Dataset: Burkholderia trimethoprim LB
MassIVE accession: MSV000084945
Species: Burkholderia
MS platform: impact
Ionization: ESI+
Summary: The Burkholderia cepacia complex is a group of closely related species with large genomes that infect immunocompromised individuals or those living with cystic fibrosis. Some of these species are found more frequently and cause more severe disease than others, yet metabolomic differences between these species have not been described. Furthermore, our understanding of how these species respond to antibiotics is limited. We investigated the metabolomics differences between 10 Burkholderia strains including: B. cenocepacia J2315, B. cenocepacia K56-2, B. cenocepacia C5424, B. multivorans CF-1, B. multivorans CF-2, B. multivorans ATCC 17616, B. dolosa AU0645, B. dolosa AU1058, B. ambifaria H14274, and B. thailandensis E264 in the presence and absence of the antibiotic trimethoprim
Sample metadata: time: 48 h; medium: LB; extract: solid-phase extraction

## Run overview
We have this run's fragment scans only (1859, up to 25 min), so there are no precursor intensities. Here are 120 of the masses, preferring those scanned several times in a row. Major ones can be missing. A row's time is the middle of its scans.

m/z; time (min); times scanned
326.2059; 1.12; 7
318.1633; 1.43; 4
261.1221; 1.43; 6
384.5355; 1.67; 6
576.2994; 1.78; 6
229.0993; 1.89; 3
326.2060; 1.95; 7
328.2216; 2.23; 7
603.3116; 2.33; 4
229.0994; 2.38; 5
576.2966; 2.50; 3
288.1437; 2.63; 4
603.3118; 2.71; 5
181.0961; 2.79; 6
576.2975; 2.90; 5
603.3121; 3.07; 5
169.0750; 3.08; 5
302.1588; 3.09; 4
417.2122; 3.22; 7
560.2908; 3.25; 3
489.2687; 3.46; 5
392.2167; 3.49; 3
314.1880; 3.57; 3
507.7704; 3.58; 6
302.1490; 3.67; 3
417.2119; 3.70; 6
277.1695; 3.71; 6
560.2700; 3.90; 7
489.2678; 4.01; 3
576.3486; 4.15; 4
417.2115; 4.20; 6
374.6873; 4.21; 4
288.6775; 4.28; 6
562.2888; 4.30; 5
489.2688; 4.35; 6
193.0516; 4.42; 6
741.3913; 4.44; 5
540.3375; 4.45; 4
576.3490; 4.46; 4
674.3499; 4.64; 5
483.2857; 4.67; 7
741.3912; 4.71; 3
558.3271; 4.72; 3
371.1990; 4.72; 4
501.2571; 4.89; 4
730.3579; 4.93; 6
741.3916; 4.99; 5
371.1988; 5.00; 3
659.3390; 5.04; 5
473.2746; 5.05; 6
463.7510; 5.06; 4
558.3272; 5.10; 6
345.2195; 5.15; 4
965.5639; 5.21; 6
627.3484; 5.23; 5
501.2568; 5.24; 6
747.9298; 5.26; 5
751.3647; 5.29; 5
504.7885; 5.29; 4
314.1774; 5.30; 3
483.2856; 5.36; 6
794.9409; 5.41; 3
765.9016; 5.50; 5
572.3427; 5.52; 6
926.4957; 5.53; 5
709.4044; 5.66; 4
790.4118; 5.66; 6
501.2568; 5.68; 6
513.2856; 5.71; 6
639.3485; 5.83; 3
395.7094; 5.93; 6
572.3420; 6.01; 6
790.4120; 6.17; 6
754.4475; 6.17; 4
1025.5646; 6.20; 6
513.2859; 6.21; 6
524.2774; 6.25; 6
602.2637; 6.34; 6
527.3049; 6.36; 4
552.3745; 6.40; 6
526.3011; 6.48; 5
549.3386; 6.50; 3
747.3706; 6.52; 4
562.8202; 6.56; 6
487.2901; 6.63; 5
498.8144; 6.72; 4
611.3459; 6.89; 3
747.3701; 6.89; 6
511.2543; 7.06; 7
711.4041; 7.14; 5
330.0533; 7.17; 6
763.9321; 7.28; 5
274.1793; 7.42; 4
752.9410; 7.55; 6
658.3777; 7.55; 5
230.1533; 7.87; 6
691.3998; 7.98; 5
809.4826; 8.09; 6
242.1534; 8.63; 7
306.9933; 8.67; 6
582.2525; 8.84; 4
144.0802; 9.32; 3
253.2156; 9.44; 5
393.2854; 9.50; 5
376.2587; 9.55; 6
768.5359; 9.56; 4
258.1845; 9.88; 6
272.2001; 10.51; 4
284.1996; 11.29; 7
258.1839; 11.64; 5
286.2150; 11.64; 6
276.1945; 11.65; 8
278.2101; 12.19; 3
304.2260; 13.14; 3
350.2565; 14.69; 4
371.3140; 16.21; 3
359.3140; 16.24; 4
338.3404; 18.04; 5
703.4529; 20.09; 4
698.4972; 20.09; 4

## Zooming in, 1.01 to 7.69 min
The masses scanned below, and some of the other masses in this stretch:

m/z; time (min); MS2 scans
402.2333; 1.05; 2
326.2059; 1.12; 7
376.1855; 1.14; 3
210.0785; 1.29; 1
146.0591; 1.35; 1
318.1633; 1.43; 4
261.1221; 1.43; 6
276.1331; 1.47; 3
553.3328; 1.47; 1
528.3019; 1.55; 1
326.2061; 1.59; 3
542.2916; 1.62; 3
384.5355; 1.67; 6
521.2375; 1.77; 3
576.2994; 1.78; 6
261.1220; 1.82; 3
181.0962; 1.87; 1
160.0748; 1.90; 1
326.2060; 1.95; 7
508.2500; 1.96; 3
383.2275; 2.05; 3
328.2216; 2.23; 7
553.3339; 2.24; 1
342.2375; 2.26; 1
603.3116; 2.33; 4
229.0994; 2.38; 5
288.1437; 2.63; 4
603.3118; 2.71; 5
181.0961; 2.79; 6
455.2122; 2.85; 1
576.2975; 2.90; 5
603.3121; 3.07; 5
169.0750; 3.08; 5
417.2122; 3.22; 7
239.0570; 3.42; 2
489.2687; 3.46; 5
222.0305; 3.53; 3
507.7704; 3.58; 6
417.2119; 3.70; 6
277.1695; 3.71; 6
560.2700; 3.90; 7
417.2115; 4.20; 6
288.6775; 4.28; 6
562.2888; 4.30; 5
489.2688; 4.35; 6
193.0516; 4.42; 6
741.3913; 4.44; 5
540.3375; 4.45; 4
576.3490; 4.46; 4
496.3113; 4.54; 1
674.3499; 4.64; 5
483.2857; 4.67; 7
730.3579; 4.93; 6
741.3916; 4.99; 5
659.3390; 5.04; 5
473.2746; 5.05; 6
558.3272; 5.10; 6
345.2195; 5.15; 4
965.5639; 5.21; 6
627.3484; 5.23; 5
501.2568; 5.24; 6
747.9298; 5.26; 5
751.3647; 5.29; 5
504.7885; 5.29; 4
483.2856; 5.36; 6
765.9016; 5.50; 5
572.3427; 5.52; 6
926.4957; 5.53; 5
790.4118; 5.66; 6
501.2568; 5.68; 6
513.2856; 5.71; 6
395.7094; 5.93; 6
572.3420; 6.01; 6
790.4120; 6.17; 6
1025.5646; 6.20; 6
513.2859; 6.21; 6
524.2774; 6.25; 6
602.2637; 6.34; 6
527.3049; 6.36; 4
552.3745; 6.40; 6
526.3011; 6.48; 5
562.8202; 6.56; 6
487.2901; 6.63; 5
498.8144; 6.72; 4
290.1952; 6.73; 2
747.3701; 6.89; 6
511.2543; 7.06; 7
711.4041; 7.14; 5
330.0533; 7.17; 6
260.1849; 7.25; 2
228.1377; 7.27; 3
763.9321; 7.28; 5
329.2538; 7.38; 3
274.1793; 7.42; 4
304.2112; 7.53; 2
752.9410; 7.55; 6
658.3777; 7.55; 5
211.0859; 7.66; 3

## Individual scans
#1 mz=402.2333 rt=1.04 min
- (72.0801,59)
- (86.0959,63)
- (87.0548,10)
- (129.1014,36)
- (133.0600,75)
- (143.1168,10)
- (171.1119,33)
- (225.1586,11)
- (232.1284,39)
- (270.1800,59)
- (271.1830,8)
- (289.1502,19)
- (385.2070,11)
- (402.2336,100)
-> Likely formula C17H31N5O6 ([M+H]+, ion C17H32N5O6+). Class: Polypeptides.
Possible structures for C17H31N5O6 [M+H]+ (probability):
10% CCC(C)C(N)C(=O)NCC(=O)NC(C(=O)NC(CC(N)=O)C(=O)O)C(C)C (in silico)
6% CC(C)CC(N)C(=O)NCC(=O)NC(C(=O)NC(CC(N)=O)C(=O)O)C(C)C (in silico)
84% something else
Peak formulas, by exact mass:
402.2336 C17H32N5O6+ precursor
385.2070 C17H29N4O6+
289.1502 C11H21N4O5+
270.1800 C13H24N3O3+
232.1284 C9H18N3O4+
225.1586 C12H21N2O2+
171.1119 C8H15N2O2+
143.1168 C7H15N2O+
133.0600 C4H9N2O3+
129.1014 C6H13N2O+
87.0548 C3H7N2O+
86.0959 C5H12N+
72.0801 C4H10N+

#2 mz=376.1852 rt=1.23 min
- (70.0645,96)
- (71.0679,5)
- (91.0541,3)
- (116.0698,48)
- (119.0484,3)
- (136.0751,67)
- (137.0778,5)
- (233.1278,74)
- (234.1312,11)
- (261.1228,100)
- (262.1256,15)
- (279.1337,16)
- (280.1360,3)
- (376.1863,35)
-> Likely formula C19H25N3O5 ([M+H]+, ion C19H26N3O5+).
Possible structures for C19H25N3O5 [M+H]+ (probability):
46% Pro-Tyr-Pro, O=C(NC(Cc1ccc(O)cc1)C(=O)N1CCCC1C(=O)O)C1CCCN1
6% Tyr-Pro-Pro, NC(Cc1ccc(O)cc1)C(=O)N1CCCC1C(=O)N1CCCC1C(=O)O
48% something else
Peak formulas, by exact mass:
376.1863 C19H26N3O5+ precursor
279.1337 C14H19N2O4+
261.1228 C14H17N2O3+
233.1278 C13H17N2O2+
136.0751 C8H10NO+
116.0698 C5H10NO2+
70.0645 C4H8N+

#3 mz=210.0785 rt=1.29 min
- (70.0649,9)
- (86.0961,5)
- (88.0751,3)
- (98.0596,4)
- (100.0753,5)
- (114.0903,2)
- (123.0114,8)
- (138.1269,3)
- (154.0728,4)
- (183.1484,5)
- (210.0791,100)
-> [M+H]+ of C7H15NO4S: 3[N-Morpholino]propane sulfonic acid, O=S(=O)(O)CCCN1CCOCC1. Class: Oxazinanes.
Possible structures for C7H15NO4S [M+H]+ (probability):
93% 3[N-Morpholino]propane sulfonic acid, O=S(=O)(O)CCCN1CCOCC1
7% something else
Peak formulas, by exact mass:
210.0791 C7H16NO4S+ precursor
123.0114 C3H7O3S+
114.0903 C6H12NO+
100.0753 C5H10NO+ methylene-morpholinium
98.0596 C5H8NO+
88.0751 C4H10NO+
86.0961 C5H12N+
70.0649 C4H8N+

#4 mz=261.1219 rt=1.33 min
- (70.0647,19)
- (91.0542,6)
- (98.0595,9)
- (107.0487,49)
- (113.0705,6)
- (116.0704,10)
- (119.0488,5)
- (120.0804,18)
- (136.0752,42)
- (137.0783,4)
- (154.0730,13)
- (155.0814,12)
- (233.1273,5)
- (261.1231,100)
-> [M+H]+ of C14H16N2O3. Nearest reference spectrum cyclo(tyrosyl-prolyl), O=C1C(Cc2ccc(O)cc2)N=C(O)C2CCCN12; the fit is partial, so an isomer is as likely. (Organic acids and derivatives / Carboxylic acids and derivatives).
Peak formulas, by exact mass:
261.1231 C14H17N2O3+ precursor
233.1273 C13H17N2O2+
155.0814 C7H11N2O2+
154.0730 C7H10N2O2+•
136.0752 C8H10NO+
119.0488 C8H7O+
113.0705 C5H9N2O+
107.0487 C7H7O+
98.0595 C5H8NO+
91.0542 C7H7+
70.0647 C4H8N+

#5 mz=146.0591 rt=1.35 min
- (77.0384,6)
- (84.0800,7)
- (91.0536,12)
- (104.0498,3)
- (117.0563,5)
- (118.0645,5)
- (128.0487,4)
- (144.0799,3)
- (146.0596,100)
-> Composition C9H8NO+; not identified further.
Peak formulas, by exact mass:
146.0596 C9H8NO+ precursor
128.0487 C9H6N+
118.0645 C8H8N+
117.0563 C8H7N+•
104.0498 C7H6N+
91.0536 C7H7+
77.0384 C6H5+

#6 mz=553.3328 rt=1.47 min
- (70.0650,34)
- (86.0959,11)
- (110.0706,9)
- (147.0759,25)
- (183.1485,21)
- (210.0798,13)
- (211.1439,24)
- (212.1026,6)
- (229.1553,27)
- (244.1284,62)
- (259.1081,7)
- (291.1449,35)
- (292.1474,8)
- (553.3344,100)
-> Composition C26H45N6O7+; not identified further.
Peak formulas, by exact mass:
553.3344 C26H45N6O7+ precursor
291.1449 C14H19N4O3+
259.1081 C14H15N2O3+
244.1284 C10H18N3O4+
229.1553 C11H21N2O3+
212.1026 C9H14N3O3+
211.1439 C11H19N2O2+
183.1485 C10H19N2O+
147.0759 C5H11N2O3+
110.0706 C5H8N3+
86.0959 C5H12N+
70.0650 C4H8N+

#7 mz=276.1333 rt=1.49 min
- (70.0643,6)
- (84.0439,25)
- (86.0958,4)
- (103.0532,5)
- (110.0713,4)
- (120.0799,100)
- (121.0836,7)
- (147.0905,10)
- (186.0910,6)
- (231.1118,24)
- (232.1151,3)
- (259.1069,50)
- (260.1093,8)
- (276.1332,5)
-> Composition C14H18N3O3+; not identified further.
Peak formulas, by exact mass:
276.1332 C14H18N3O3+ precursor
259.1069 C14H15N2O3+
231.1118 C13H15N2O2+
186.0910 C12H12NO+
147.0905 C9H11N2+
120.0799 C8H10N+
103.0532 C8H7+
84.0439 C4H6NO+
70.0643 C4H8N+

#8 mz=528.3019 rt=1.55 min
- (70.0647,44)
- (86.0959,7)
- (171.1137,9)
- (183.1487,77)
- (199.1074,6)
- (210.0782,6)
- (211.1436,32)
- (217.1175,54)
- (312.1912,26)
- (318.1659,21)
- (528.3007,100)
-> Likely formula C24H41N5O8 ([M+H]+, ion C24H42N5O8+). Class: Polypeptides.
Possible structures for C24H41N5O8 [M+H]+ (probability):
7% CCC(C)C(NC(=O)C1CCCN1)C(=O)NC(C(=O)N1CCCC1C(=O)NC(C(=O)O)C(C)O)C(C)O (in silico)
3% CC(C)CC(NC(=O)C1CCCN1)C(=O)NC(C(=O)N1CCCC1C(=O)NC(C(=O)O)C(C)O)C(C)O (in silico)
90% something else
Peak formulas, by exact mass:
528.3007 C24H42N5O8+ precursor
318.1659 C13H24N3O6+
312.1912 C15H26N3O4+
217.1175 C9H17N2O4+
211.1436 C11H19N2O2+
199.1074 C9H15N2O3+
183.1487 C10H19N2O+
86.0959 C5H12N+
70.0647 C4H8N+

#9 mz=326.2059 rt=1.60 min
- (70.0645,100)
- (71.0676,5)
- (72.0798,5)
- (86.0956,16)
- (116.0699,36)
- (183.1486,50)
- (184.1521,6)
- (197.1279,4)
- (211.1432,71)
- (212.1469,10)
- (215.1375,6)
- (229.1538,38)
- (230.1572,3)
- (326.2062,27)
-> Likely formula C16H27N3O4 ([M+H]+, ion C16H28N3O4+). Class: Carboxylic acids and derivatives.
Possible structures for C16H27N3O4 [M+H]+ (probability):
21% Pro-Leu-Pro, CC(C)CC(NC(=O)C1CCCN1)C(=O)N1CCCC1C(=O)O
18% Pro-Ile-Pro, CCC(C)C(NC(=O)C1CCCN1)C(=O)N1CCCC1C(=O)O
61% something else
Peak formulas, by exact mass:
326.2062 C16H28N3O4+ precursor
229.1538 C11H21N2O3+
215.1375 C10H19N2O3+
211.1432 C11H19N2O2+
197.1279 C10H17N2O2+
183.1486 C10H19N2O+
116.0699 C5H10NO2+
86.0956 C5H12N+
72.0798 C4H10N+
70.0645 C4H8N+

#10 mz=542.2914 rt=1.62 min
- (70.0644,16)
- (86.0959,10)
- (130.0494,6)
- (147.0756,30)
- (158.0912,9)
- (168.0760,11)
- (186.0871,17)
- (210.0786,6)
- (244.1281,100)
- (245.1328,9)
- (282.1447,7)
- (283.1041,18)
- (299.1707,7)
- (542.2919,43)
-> Likely formula C23H39N7O8 ([M+H]+, ion C23H40N7O8+). Class: Polypeptides.
Possible structures for C23H39N7O8 [M+H]+ (probability):
10% CC(C)CC(NC(=O)CNC(=O)C(N)CCC(N)=O)C(=O)N1CCCC1C(=O)NC(CCC(N)=O)C(=O)O (in silico)
3% CCC(C)C(NC(=O)CNC(=O)C(N)CCC(N)=O)C(=O)N1CCCC1C(=O)NC(CCC(N)=O)C(=O)O (in silico)
87% something else
Peak formulas, by exact mass:
542.2919 C23H40N7O8+ precursor
244.1281 C10H18N3O4+
186.0871 C7H12N3O3+
168.0760 C7H10N3O2+
158.0912 C6H12N3O2+
147.0756 C5H11N2O3+
130.0494 C5H8NO3+
86.0959 C5H12N+
70.0644 C4H8N+

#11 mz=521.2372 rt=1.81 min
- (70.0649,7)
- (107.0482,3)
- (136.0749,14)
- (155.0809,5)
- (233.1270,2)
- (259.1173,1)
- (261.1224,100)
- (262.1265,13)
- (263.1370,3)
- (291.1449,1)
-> Composition C28H33N4O6+; not identified further. Class: Carboxylic acids and derivatives.
Peak formulas, by exact mass:
261.1224 C14H17N2O3+
155.0809 C7H11N2O2+
136.0749 C8H10NO+
70.0649 C4H8N+

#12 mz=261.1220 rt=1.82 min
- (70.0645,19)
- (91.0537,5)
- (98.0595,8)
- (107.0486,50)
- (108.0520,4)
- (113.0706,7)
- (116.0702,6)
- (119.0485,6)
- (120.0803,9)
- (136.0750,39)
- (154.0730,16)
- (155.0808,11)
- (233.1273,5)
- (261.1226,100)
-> [M+H]+ of cyclo(tyrosyl-prolyl) (C14H16N2O3); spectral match. O=C1C(Cc2ccc(O)cc2)N=C(O)C2CCCN12. Compound class: Organic acids and derivatives > Carboxylic acids and derivatives.
Peak formulas, by exact mass:
261.1226 C14H17N2O3+ precursor
233.1273 C13H17N2O2+
155.0808 C7H11N2O2+
154.0730 C7H10N2O2+•
136.0750 C8H10NO+ tyrosine immonium
119.0485 C8H7O+
113.0706 C5H9N2O+
107.0486 C7H7O+ hydroxybenzyl
98.0595 C5H8NO+
91.0537 C7H7+ benzyl/tropylium
70.0645 C4H8N+ pyrrolinium (proline/pyrrolidine immonium)

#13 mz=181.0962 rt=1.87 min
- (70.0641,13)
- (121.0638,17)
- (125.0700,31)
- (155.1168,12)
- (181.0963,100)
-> Composition C9H13N2O2+; not identified further. Possibly formed in the source.
Peak formulas, by exact mass:
181.0963 C9H13N2O2+ precursor
125.0700 C6H9N2O+
121.0638 C8H9O+
70.0641 C4H8N+

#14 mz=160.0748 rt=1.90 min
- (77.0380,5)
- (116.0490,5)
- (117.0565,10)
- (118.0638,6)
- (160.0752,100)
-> Likely formula C10H9NO ([M+H]+, ion C10H10NO+).
Possible structures (probability):
25% Hydroxymethylquinoline, Cc1cc(O)c2ccccc2n1 as [M+H]+
6% 1-methyl-2-quinolinone, C[n+]1c(O)ccc2ccccc21 as [M+H]+
5% Echinopsine, C[n+]1ccc(O)c2ccccc21 as [M+H]+
3% 8-Hydroxyquinaldine, Cc1ccc2cccc(O)c2n1 as [M+H]+
3% tiliquinol, Cc1ccc(O)c2ncccc12 as [M+H]+
58% something else
Peak formulas, by exact mass:
160.0752 C10H10NO+ precursor
118.0638 C8H8N+
117.0565 C8H7N+•
116.0490 C8H6N+
77.0380 C6H5+

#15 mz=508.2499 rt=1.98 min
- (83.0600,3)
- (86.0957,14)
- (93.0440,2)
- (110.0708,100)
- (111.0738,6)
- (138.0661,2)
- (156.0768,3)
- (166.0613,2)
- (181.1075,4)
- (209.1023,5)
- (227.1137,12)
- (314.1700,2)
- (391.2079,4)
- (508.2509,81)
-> Likely formula C22H33N7O7 ([M+H]+, ion C22H34N7O7+). Class: Polypeptides.
Possible structures for C22H33N7O7 [M+H]+ (probability):
21% CCC(C)C(NC(=O)CNC(=O)C1CCC(=O)N1)C(=O)NC(Cc1cnc[nH]1)C(=O)NC(C)C(=O)O (in silico)
79% something else
Peak formulas, by exact mass:
508.2509 C22H34N7O7+ precursor
227.1137 C9H15N4O3+
110.0708 C5H8N3+
86.0957 C5H12N+

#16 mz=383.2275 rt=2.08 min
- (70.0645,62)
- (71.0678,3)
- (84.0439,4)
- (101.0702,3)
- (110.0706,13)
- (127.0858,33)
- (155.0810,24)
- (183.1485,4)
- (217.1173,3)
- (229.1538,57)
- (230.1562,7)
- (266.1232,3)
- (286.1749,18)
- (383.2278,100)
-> Likely formula C18H30N4O5 ([M+H]+, ion C18H31N4O5+).
Possible structures for C18H30N4O5 [M+H]+ (probability):
13% CCC(C)C(NC(=O)C1CCCN1C(=O)CNC(=O)C1CCCN1)C(=O)O (in silico)
5% CC(C)CC(NC(=O)C1CCCN1C(=O)CNC(=O)C1CCCN1)C(=O)O (in silico)
82% something else
Peak formulas, by exact mass:
383.2278 C18H31N4O5+ precursor
286.1749 C13H24N3O4+
229.1538 C11H21N2O3+
217.1173 C9H17N2O4+
183.1485 C10H19N2O+
155.0810 C7H11N2O2+
127.0858 C6H11N2O+
110.0706 C5H8N3+
101.0702 C4H9N2O+
84.0439 C4H6NO+
70.0645 C4H8N+

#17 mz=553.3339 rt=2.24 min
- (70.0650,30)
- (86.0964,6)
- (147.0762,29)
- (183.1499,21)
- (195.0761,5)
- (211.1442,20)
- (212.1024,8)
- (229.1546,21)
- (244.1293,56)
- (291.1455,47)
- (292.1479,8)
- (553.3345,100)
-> Composition C26H45N6O7+; not identified further.
Peak formulas, by exact mass:
553.3345 C26H45N6O7+ precursor
244.1293 C10H18N3O4+
229.1546 C11H21N2O3+
212.1024 C9H14N3O3+
211.1442 C11H19N2O2+
195.0761 C9H11N2O3+
147.0762 C5H11N2O3+
86.0964 C5H12N+
70.0650 C4H8N+

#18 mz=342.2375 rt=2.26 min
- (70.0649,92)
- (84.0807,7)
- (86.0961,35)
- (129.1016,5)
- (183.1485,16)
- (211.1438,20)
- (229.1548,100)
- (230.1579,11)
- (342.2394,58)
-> Neutral formula C17H31N3O4 ([M+H]+); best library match diprotin A, SMILES C(C)C(C)C(NC(=O)C1CCCN1C(=O)C(N)C(C)CC)C(=O)O. Stereochemistry is not determined. Class: Organic acids and derivatives / Carboxylic acids and derivatives.
Peak formulas, by exact mass:
342.2394 C17H32N3O4+ precursor
229.1548 C11H21N2O3+
211.1438 C11H19N2O2+
183.1485 C10H19N2O+
129.1016 C6H13N2O+
86.0961 C5H12N+
84.0807 C5H10N+
70.0649 C4H8N+

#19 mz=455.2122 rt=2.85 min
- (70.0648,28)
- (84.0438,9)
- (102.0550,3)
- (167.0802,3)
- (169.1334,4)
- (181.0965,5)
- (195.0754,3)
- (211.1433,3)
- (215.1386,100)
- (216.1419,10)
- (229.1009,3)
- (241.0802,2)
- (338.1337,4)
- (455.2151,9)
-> Likely formula C20H30N4O8 ([M+H]+, ion C20H31N4O8+).
Possible structures for C20H30N4O8 [M+H]+ (probability):
20% CC(C)C(NC(=O)C1CCCN1C(=O)C(CCC(=O)O)NC(=O)C1CCC(=O)N1)C(=O)O (in silico)
80% something else
Peak formulas, by exact mass:
455.2151 C20H31N4O8+ precursor
215.1386 C10H19N2O3+
181.0965 C9H13N2O2+
169.1334 C9H17N2O+
84.0438 C4H6NO+
70.0648 C4H8N+

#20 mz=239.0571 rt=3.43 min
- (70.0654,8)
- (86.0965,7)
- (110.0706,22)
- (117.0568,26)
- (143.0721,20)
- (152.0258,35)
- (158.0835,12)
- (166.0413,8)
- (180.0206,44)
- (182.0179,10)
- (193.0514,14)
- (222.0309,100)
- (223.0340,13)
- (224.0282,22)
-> Likely formula C11H11ClN2O2 ([M+H]+, ion C11H12ClN2O2+).
Possible structures for C11H11ClN2O2 [M+H]+ (probability):
15% NC(Cc1c[nH]c2c(Cl)cccc12)C(=O)O
10% NC(Cc1c[nH]c2cc(Cl)ccc12)C(=O)O
4% 5-chloro-dl-tryptophan, NC(Cc1c[nH]c2ccc(Cl)cc12)C(=O)O
3% 2-amino-3-(4-chloro-1H-indol-3-yl)propanoic acid, NC(Cc1c[nH]c2cccc(Cl)c12)C(=O)O
68% something else
Peak formulas, by exact mass:
222.0309 C11H9ClNO2+
193.0514 C10H10ClN2+
180.0206 C9H7ClNO+
166.0413 C9H9ClN+
158.0835 C10H10N2+•
152.0258 C8H7ClN+
143.0721 C10H9N+•
117.0568 C8H7N+•
70.0654 C4H8N+

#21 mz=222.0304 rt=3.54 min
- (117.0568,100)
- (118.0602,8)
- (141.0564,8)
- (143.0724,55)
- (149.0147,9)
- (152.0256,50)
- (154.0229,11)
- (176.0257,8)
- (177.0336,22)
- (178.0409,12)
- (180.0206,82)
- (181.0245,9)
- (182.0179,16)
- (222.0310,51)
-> Likely formula C11H8ClNO2 ([M+H]+, ion C11H9ClNO2+). Class: Indoles and derivatives.
Peak formulas, by exact mass:
222.0310 C11H9ClNO2+ precursor
180.0206 C9H7ClNO+
178.0409 C10H9ClN+
177.0336 C10H8ClN+•
176.0257 C10H7ClN+
152.0256 C8H7ClN+
149.0147 C9H6Cl+
143.0724 C10H9N+•
117.0568 C8H7N+•

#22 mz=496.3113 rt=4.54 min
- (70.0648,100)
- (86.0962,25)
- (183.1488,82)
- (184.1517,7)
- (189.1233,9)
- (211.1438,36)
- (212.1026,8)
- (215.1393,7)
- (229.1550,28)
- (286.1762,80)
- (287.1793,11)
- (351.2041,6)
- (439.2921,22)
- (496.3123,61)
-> Likely formula C24H41N5O6 ([M+H]+, ion C24H42N5O6+). Class: Polypeptides.
Peak formulas, by exact mass:
496.3123 C24H42N5O6+ precursor
439.2921 C22H39N4O5+
351.2041 C22H27N2O2+
286.1762 C13H24N3O4+
229.1550 C11H21N2O3+
215.1393 C10H19N2O3+
212.1026 C9H14N3O3+
211.1438 C11H19N2O2+
189.1233 C8H17N2O3+
183.1488 C10H19N2O+
86.0962 C5H12N+
70.0648 C4H8N+

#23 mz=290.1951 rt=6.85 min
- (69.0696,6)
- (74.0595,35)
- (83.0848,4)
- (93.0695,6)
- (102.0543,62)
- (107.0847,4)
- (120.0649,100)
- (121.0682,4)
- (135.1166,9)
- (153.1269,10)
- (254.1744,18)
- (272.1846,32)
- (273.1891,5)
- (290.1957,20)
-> Likely formula C14H27NO5 ([M+H]+, ion C14H28NO5+). Class: Carboxylic acids and derivatives.
Possible structures for C14H27NO5 [M+H]+ (probability):
12% 3-hydroxydecanoyl homoserine, CCCCCCCC(O)CC(=O)NC(CCO)C(=O)O (in silico)
88% something else
Peak formulas, by exact mass:
290.1957 C14H28NO5+ precursor
272.1846 C14H26NO4+
254.1744 C14H24NO3+
153.1269 C10H17O+
135.1166 C10H15+
120.0649 C4H10NO3+
107.0847 C8H11+
102.0543 C4H8NO2+
93.0695 C7H9+
74.0595 C3H8NO+
69.0696 C5H9+

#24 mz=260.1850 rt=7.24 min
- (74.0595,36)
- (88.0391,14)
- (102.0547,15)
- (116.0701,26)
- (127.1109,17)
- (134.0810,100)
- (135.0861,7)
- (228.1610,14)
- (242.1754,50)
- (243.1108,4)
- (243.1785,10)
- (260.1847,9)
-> Composition C13H26NO4+; not identified further. Class: Carboxylic acids and derivatives.
Peak formulas, by exact mass:
260.1847 C13H26NO4+ precursor
242.1754 C13H24NO3+
134.0810 C5H12NO3+
127.1109 C8H15O+
116.0701 C5H10NO2+
102.0547 C4H8NO2+
88.0391 C3H6NO2+
74.0595 C3H8NO+

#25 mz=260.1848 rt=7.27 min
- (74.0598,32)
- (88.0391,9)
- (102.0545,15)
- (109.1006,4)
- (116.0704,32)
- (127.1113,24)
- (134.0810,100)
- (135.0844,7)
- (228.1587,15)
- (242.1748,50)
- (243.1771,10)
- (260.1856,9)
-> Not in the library, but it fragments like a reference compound (CCCCCCCC(=O)NC(CCO)C(=O)O) offset by +14.0157 = +CH2. So [M+H]+ of C13H25NO4. Reads as one more CH2 (methylated form or homolog). The formula is firmer than the structure.
Peak formulas, by exact mass:
260.1856 C13H26NO4+ precursor
242.1748 C13H24NO3+
228.1587 C12H22NO3+
134.0810 C5H12NO3+
127.1113 C8H15O+
116.0704 C5H10NO2+
109.1006 C8H13+
102.0545 C4H8NO2+
88.0391 C3H6NO2+
74.0598 C3H8NO+

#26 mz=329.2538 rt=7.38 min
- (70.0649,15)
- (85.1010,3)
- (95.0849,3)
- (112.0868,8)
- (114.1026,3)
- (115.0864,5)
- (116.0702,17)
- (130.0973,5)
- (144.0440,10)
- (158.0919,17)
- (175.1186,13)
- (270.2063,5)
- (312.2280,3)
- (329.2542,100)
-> [M+H]+ of C10:0 N-Acyl Arginine (C16H32N4O3); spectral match. CCCCCCCCCC(=O)NC(CCCN=C(N)N)C(=O)O A positional isomer or stereoisomer could give the same spectrum.
Peak formulas, by exact mass:
329.2542 C16H33N4O3+ precursor
312.2280 C16H30N3O3+
270.2063 C15H28NO3+
175.1186 C6H15N4O2+
158.0919 C6H12N3O2+
130.0973 C5H12N3O+
116.0702 C5H10NO2+
115.0864 C5H11N2O+
114.1026 C5H12N3+
112.0868 C5H10N3+
95.0849 C7H11+
85.1010 C6H13+
70.0649 C4H8N+

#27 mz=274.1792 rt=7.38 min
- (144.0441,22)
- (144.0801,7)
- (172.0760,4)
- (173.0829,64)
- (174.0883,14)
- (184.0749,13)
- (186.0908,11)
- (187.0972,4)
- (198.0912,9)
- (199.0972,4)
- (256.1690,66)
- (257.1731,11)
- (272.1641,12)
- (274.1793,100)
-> Likely formula C17H23NO2 ([M+H]+, ion C17H24NO2+).
Possible structures for C17H23NO2 [M+H]+ (probability):
10% Cc1c(CCCCCCCO)[nH]c2ccccc2c1=O (in silico)
3% Cc1c(CCCCCC(C)O)[nH]c2ccccc2c1=O (in silico)
87% something else
Peak formulas, by exact mass:
274.1793 C17H24NO2+ precursor
256.1690 C17H22NO+
186.0908 C12H12NO+
173.0829 C11H11NO+•
172.0760 C11H10NO+
144.0801 C10H10N+
144.0441 C9H6NO+

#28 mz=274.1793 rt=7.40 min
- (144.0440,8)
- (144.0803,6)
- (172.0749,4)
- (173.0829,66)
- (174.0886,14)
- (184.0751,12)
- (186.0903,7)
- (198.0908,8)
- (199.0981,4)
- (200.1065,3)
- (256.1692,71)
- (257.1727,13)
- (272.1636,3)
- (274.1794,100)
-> Likely formula C17H23NO2 ([M+H]+, ion C17H24NO2+).
Possible structures for C17H23NO2 [M+H]+ (probability):
10% Cc1c(CCCCCCCO)[nH]c2ccccc2c1=O (in silico)
3% Cc1c(CCCCCC(C)O)[nH]c2ccccc2c1=O (in silico)
87% something else
Peak formulas, by exact mass:
274.1794 C17H24NO2+ precursor
256.1692 C17H22NO+
200.1065 C13H14NO+
186.0903 C12H12NO+
173.0829 C11H11NO+•
172.0749 C11H10NO+
144.0803 C10H10N+
144.0440 C9H6NO+

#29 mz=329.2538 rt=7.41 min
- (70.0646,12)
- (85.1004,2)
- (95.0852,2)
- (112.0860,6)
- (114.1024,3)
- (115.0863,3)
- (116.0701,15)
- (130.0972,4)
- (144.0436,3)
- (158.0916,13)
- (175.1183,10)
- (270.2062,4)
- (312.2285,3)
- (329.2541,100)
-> Neutral formula C16H32N4O3 ([M+H]+); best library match C10:0 N-Acyl Arginine, SMILES CCCCCCCCCC(=O)NC(CCCN=C(N)N)C(=O)O.
Peak formulas, by exact mass:
329.2541 C16H33N4O3+ precursor
312.2285 C16H30N3O3+
270.2062 C15H28NO3+
175.1183 C6H15N4O2+
158.0916 C6H12N3O2+
130.0972 C5H12N3O+
116.0701 C5H10NO2+
115.0863 C5H11N2O+
114.1024 C5H12N3+
112.0860 C5H10N3+
95.0852 C7H11+
85.1004 C6H13+
70.0646 C4H8N+

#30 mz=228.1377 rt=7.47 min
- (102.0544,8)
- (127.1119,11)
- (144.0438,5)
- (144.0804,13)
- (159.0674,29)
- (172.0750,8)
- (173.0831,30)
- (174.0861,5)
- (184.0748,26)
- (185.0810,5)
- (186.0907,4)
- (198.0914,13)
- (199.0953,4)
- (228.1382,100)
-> Ion C15H18NO+; neutral C15H17NO, RDBE 8; structure open.
Peak formulas, by exact mass:
228.1382 C15H18NO+ precursor
198.0914 C13H12NO+
186.0907 C12H12NO+
184.0748 C12H10NO+
173.0831 C11H11NO+•
172.0750 C11H10NO+
159.0674 C10H9NO+•
144.0804 C10H10N+
144.0438 C9H6NO+

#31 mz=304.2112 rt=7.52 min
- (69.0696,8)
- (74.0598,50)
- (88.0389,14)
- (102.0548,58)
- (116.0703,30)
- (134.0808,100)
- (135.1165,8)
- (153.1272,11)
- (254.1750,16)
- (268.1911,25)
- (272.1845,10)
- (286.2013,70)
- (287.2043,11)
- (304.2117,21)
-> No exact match. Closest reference: 3-hydroxydecanoyl homoserine, CCCCCCCC(O)CC(=O)NC(CCO)C(=O)O ([M+H]+ 290.1962), shifted by +14.0157 (+CH2). Likely C15H29NO5, observed as [M+H]+. Likely change: one more CH2 (methylated form or homolog). Treat the relationship as a lead only.
Peak formulas, by exact mass:
304.2117 C15H30NO5+ precursor
286.2013 C15H28NO4+
272.1845 C14H26NO4+
268.1911 C15H26NO3+
254.1750 C14H24NO3+
153.1272 C10H17O+
135.1165 C10H15+
134.0808 C5H12NO3+
116.0703 C5H10NO2+
102.0548 C4H8NO2+
88.0389 C3H6NO2+
74.0598 C3H8NO+
69.0696 C5H9+

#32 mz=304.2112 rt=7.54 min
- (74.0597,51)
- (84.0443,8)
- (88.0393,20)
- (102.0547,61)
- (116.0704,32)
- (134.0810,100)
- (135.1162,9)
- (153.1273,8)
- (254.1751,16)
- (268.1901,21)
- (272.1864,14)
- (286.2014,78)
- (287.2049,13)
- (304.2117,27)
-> Level 3: related to the [M+H]+ ion of 3-hydroxypentanoyl homoserine, CCC(O)CC(=O)NC(CCO)C(=O)O, with +C6H12 (+84.0939 Da). Formula C15H29NO5, [M+H]+. The scaffold is a hypothesis.
Peak formulas, by exact mass:
304.2117 C15H30NO5+ precursor
286.2014 C15H28NO4+
272.1864 C14H26NO4+
268.1901 C15H26NO3+
254.1751 C14H24NO3+
153.1273 C10H17O+
134.0810 C5H12NO3+
116.0704 C5H10NO2+
102.0547 C4H8NO2+
88.0393 C3H6NO2+
84.0443 C4H6NO+
74.0597 C3H8NO+

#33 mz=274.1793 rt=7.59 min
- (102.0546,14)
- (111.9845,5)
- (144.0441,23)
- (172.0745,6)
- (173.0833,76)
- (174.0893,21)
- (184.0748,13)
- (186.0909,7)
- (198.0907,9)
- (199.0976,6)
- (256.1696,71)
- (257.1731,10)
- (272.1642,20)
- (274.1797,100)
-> Likely formula C17H23NO2 ([M+H]+, ion C17H24NO2+).
Possible structures for C17H23NO2 [M+H]+ (probability):
10% Cc1c(CCCCCCCO)[nH]c2ccccc2c1=O (in silico)
3% Cc1c(CCCCCC(C)O)[nH]c2ccccc2c1=O (in silico)
87% something else
Peak formulas, by exact mass:
274.1797 C17H24NO2+ precursor
256.1696 C17H22NO+
186.0909 C12H12NO+
173.0833 C11H11NO+•
172.0745 C11H10NO+
144.0441 C9H6NO+
102.0546 C4H8NO2+

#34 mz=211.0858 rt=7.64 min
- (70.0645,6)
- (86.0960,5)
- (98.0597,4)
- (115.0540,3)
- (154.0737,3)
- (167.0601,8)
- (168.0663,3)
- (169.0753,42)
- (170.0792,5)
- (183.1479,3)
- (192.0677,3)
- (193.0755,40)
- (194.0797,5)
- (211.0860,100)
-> Formula C13H10N2O, ion [M+H]+. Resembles 1-acetyl beta carboline (CC(=O)c1nccc2c1[nH]c1ccccc12) but not peak for peak; possibly an isomer. (Alkaloids and derivatives / Harmala alkaloids).
Peak formulas, by exact mass:
211.0860 C13H11N2O+ precursor
193.0755 C13H9N2+
169.0753 C11H9N2+
167.0601 C11H7N2+

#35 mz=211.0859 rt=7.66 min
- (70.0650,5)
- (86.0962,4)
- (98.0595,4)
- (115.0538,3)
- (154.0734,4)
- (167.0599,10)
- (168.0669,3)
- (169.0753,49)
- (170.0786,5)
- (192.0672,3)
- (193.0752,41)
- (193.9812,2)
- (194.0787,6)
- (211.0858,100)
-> Tentative: 1-acetyl beta carboline (C13H10N2O, [M+H]+), CC(=O)c1nccc2c1[nH]c1ccccc12, or a close isomer.
Peak formulas, by exact mass:
211.0858 C13H11N2O+ precursor
193.0752 C13H9N2+
169.0753 C11H9N2+
167.0599 C11H7N2+

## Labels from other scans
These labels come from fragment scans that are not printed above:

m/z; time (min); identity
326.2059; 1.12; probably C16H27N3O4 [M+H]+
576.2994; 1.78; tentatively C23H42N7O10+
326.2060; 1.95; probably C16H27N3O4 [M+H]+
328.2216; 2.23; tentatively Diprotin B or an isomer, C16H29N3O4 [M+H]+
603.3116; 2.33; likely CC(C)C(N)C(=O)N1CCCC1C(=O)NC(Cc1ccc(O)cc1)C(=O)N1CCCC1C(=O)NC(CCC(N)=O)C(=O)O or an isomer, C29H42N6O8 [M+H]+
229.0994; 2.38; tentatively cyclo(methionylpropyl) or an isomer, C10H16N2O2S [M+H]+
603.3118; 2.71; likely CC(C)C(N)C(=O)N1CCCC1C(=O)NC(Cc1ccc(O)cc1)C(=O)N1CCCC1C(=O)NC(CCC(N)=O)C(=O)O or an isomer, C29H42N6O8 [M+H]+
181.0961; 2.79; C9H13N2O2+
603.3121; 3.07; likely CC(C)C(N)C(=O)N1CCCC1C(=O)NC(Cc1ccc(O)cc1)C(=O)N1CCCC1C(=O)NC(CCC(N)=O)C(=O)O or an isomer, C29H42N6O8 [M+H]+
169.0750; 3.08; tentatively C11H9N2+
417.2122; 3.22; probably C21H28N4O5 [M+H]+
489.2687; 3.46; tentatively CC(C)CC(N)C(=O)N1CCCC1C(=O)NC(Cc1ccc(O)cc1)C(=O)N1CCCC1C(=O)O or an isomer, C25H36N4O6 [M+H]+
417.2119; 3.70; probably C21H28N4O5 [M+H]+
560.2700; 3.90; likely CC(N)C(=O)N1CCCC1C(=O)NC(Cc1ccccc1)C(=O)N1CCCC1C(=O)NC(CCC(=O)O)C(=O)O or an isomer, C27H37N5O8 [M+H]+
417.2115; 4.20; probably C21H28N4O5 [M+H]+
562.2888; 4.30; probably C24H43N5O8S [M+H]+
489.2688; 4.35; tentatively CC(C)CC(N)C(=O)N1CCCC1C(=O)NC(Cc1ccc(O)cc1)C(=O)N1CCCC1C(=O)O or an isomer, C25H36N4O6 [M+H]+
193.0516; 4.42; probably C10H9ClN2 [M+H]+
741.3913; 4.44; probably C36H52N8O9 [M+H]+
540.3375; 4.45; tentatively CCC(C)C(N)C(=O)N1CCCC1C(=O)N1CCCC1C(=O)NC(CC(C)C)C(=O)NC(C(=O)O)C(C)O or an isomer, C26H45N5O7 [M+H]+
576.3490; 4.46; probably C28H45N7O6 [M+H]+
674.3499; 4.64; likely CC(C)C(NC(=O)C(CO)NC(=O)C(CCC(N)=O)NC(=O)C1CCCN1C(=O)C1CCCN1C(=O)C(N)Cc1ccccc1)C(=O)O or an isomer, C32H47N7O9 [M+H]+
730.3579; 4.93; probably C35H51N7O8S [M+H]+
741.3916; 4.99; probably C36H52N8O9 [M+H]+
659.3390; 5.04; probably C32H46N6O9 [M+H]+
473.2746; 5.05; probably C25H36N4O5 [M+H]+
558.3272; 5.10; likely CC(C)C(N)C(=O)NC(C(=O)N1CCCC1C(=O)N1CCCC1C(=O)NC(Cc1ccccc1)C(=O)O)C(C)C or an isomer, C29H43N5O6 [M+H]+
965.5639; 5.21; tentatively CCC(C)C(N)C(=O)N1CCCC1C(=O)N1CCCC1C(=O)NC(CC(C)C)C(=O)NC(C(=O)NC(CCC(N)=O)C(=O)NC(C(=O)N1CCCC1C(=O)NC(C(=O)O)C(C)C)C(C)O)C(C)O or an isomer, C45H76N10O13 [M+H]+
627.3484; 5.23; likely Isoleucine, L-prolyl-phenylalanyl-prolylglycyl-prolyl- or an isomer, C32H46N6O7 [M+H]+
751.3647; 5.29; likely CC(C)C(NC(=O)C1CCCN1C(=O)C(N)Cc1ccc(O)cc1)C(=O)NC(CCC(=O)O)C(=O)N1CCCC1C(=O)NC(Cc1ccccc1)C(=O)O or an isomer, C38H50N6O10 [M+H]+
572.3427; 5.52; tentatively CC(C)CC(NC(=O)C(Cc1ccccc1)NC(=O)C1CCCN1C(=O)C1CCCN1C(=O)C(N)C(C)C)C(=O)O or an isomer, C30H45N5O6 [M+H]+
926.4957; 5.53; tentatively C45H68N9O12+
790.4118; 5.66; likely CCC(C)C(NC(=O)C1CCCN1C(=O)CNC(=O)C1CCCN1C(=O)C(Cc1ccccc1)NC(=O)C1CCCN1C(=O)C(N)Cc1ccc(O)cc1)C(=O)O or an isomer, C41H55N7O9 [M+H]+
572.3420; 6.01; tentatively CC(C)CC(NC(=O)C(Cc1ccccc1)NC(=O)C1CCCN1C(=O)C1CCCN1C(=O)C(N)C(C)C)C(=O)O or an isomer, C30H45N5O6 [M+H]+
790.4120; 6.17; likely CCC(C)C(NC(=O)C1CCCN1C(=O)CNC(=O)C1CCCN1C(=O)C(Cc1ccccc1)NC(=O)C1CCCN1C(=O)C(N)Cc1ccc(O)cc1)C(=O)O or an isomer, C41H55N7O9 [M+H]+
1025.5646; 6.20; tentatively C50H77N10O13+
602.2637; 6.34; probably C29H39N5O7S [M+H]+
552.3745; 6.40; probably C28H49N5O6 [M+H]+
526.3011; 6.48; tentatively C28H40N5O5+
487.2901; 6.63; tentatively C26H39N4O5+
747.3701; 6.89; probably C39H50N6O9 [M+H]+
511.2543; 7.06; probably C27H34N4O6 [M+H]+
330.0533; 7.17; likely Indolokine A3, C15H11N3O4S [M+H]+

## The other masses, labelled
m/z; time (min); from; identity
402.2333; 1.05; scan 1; probably C17H31N5O6 [M+H]+
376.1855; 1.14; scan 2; probably C19H25N3O5 [M+H]+
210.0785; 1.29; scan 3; 3[N-Morpholino]propane sulfonic acid, C7H15NO4S [M+H]+, usually a lab contaminant
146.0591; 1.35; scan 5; C9H8NO+
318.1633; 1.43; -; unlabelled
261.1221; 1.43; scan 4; tentatively cyclo(tyrosyl-prolyl) or an isomer, C14H16N2O3 [M+H]+
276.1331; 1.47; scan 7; C14H18N3O3+
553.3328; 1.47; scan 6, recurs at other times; C26H45N6O7+ (perhaps background, or a peak's tail)
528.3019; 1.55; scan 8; probably C24H41N5O8 [M+H]+
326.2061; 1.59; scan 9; probably C16H27N3O4 [M+H]+
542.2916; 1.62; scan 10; probably C23H39N7O8 [M+H]+
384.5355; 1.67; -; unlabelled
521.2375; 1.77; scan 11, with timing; probably [2M+H]+ of the molecule that gives 261.1220 (putatively cyclo(tyrosyl-prolyl))
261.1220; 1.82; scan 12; putatively cyclo(tyrosyl-prolyl), C14H16N2O3 [M+H]+
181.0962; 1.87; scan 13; C9H13N2O2+
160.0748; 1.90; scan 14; probably C10H9NO [M+H]+
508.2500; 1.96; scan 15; probably C22H33N7O7 [M+H]+
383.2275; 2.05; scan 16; probably C18H30N4O5 [M+H]+
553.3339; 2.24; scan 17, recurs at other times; C26H45N6O7+ (perhaps background, or a peak's tail)
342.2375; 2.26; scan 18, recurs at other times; putatively diprotin A or an isomer, C17H31N3O4 [M+H]+ (perhaps background, or a peak's tail)
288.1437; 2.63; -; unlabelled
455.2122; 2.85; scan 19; probably C20H30N4O8 [M+H]+
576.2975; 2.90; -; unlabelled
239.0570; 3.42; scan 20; probably C11H11ClN2O2 [M+H]+
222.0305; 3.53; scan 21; probably C11H8ClNO2 [M+H]+
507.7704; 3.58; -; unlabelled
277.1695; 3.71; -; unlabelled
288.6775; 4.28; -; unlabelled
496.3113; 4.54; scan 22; probably C24H41N5O6 [M+H]+
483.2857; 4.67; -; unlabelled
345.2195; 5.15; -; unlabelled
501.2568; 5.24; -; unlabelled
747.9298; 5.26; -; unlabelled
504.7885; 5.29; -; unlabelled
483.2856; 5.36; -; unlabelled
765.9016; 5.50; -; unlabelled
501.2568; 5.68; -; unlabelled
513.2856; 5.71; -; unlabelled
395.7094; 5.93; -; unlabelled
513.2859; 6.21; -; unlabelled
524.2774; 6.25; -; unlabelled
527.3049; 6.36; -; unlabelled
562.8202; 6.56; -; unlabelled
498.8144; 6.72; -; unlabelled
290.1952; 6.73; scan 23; probably C14H27NO5 [M+H]+
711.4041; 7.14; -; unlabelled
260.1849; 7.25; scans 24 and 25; probably C13H25NO4 [M+H]+
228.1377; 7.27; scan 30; C15H18NO+
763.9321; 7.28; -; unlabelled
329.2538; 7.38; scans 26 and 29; putatively C10:0 N-Acyl Arginine, C16H32N4O3 [M+H]+
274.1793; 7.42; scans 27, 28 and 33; probably C17H23NO2 [M+H]+
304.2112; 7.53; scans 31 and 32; probably C15H29NO5 [M+H]+
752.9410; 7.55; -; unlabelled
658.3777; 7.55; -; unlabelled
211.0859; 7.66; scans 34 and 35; tentatively 1-acetyl beta carboline or an isomer, C13H10N2O [M+H]+

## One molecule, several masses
- At 1.82 min, 2 masses probably come from one molecule, putatively cyclo(tyrosyl-prolyl) (C14H16N2O3): 261.1220 [M+H]+ and 521.2375 [2M+H]+.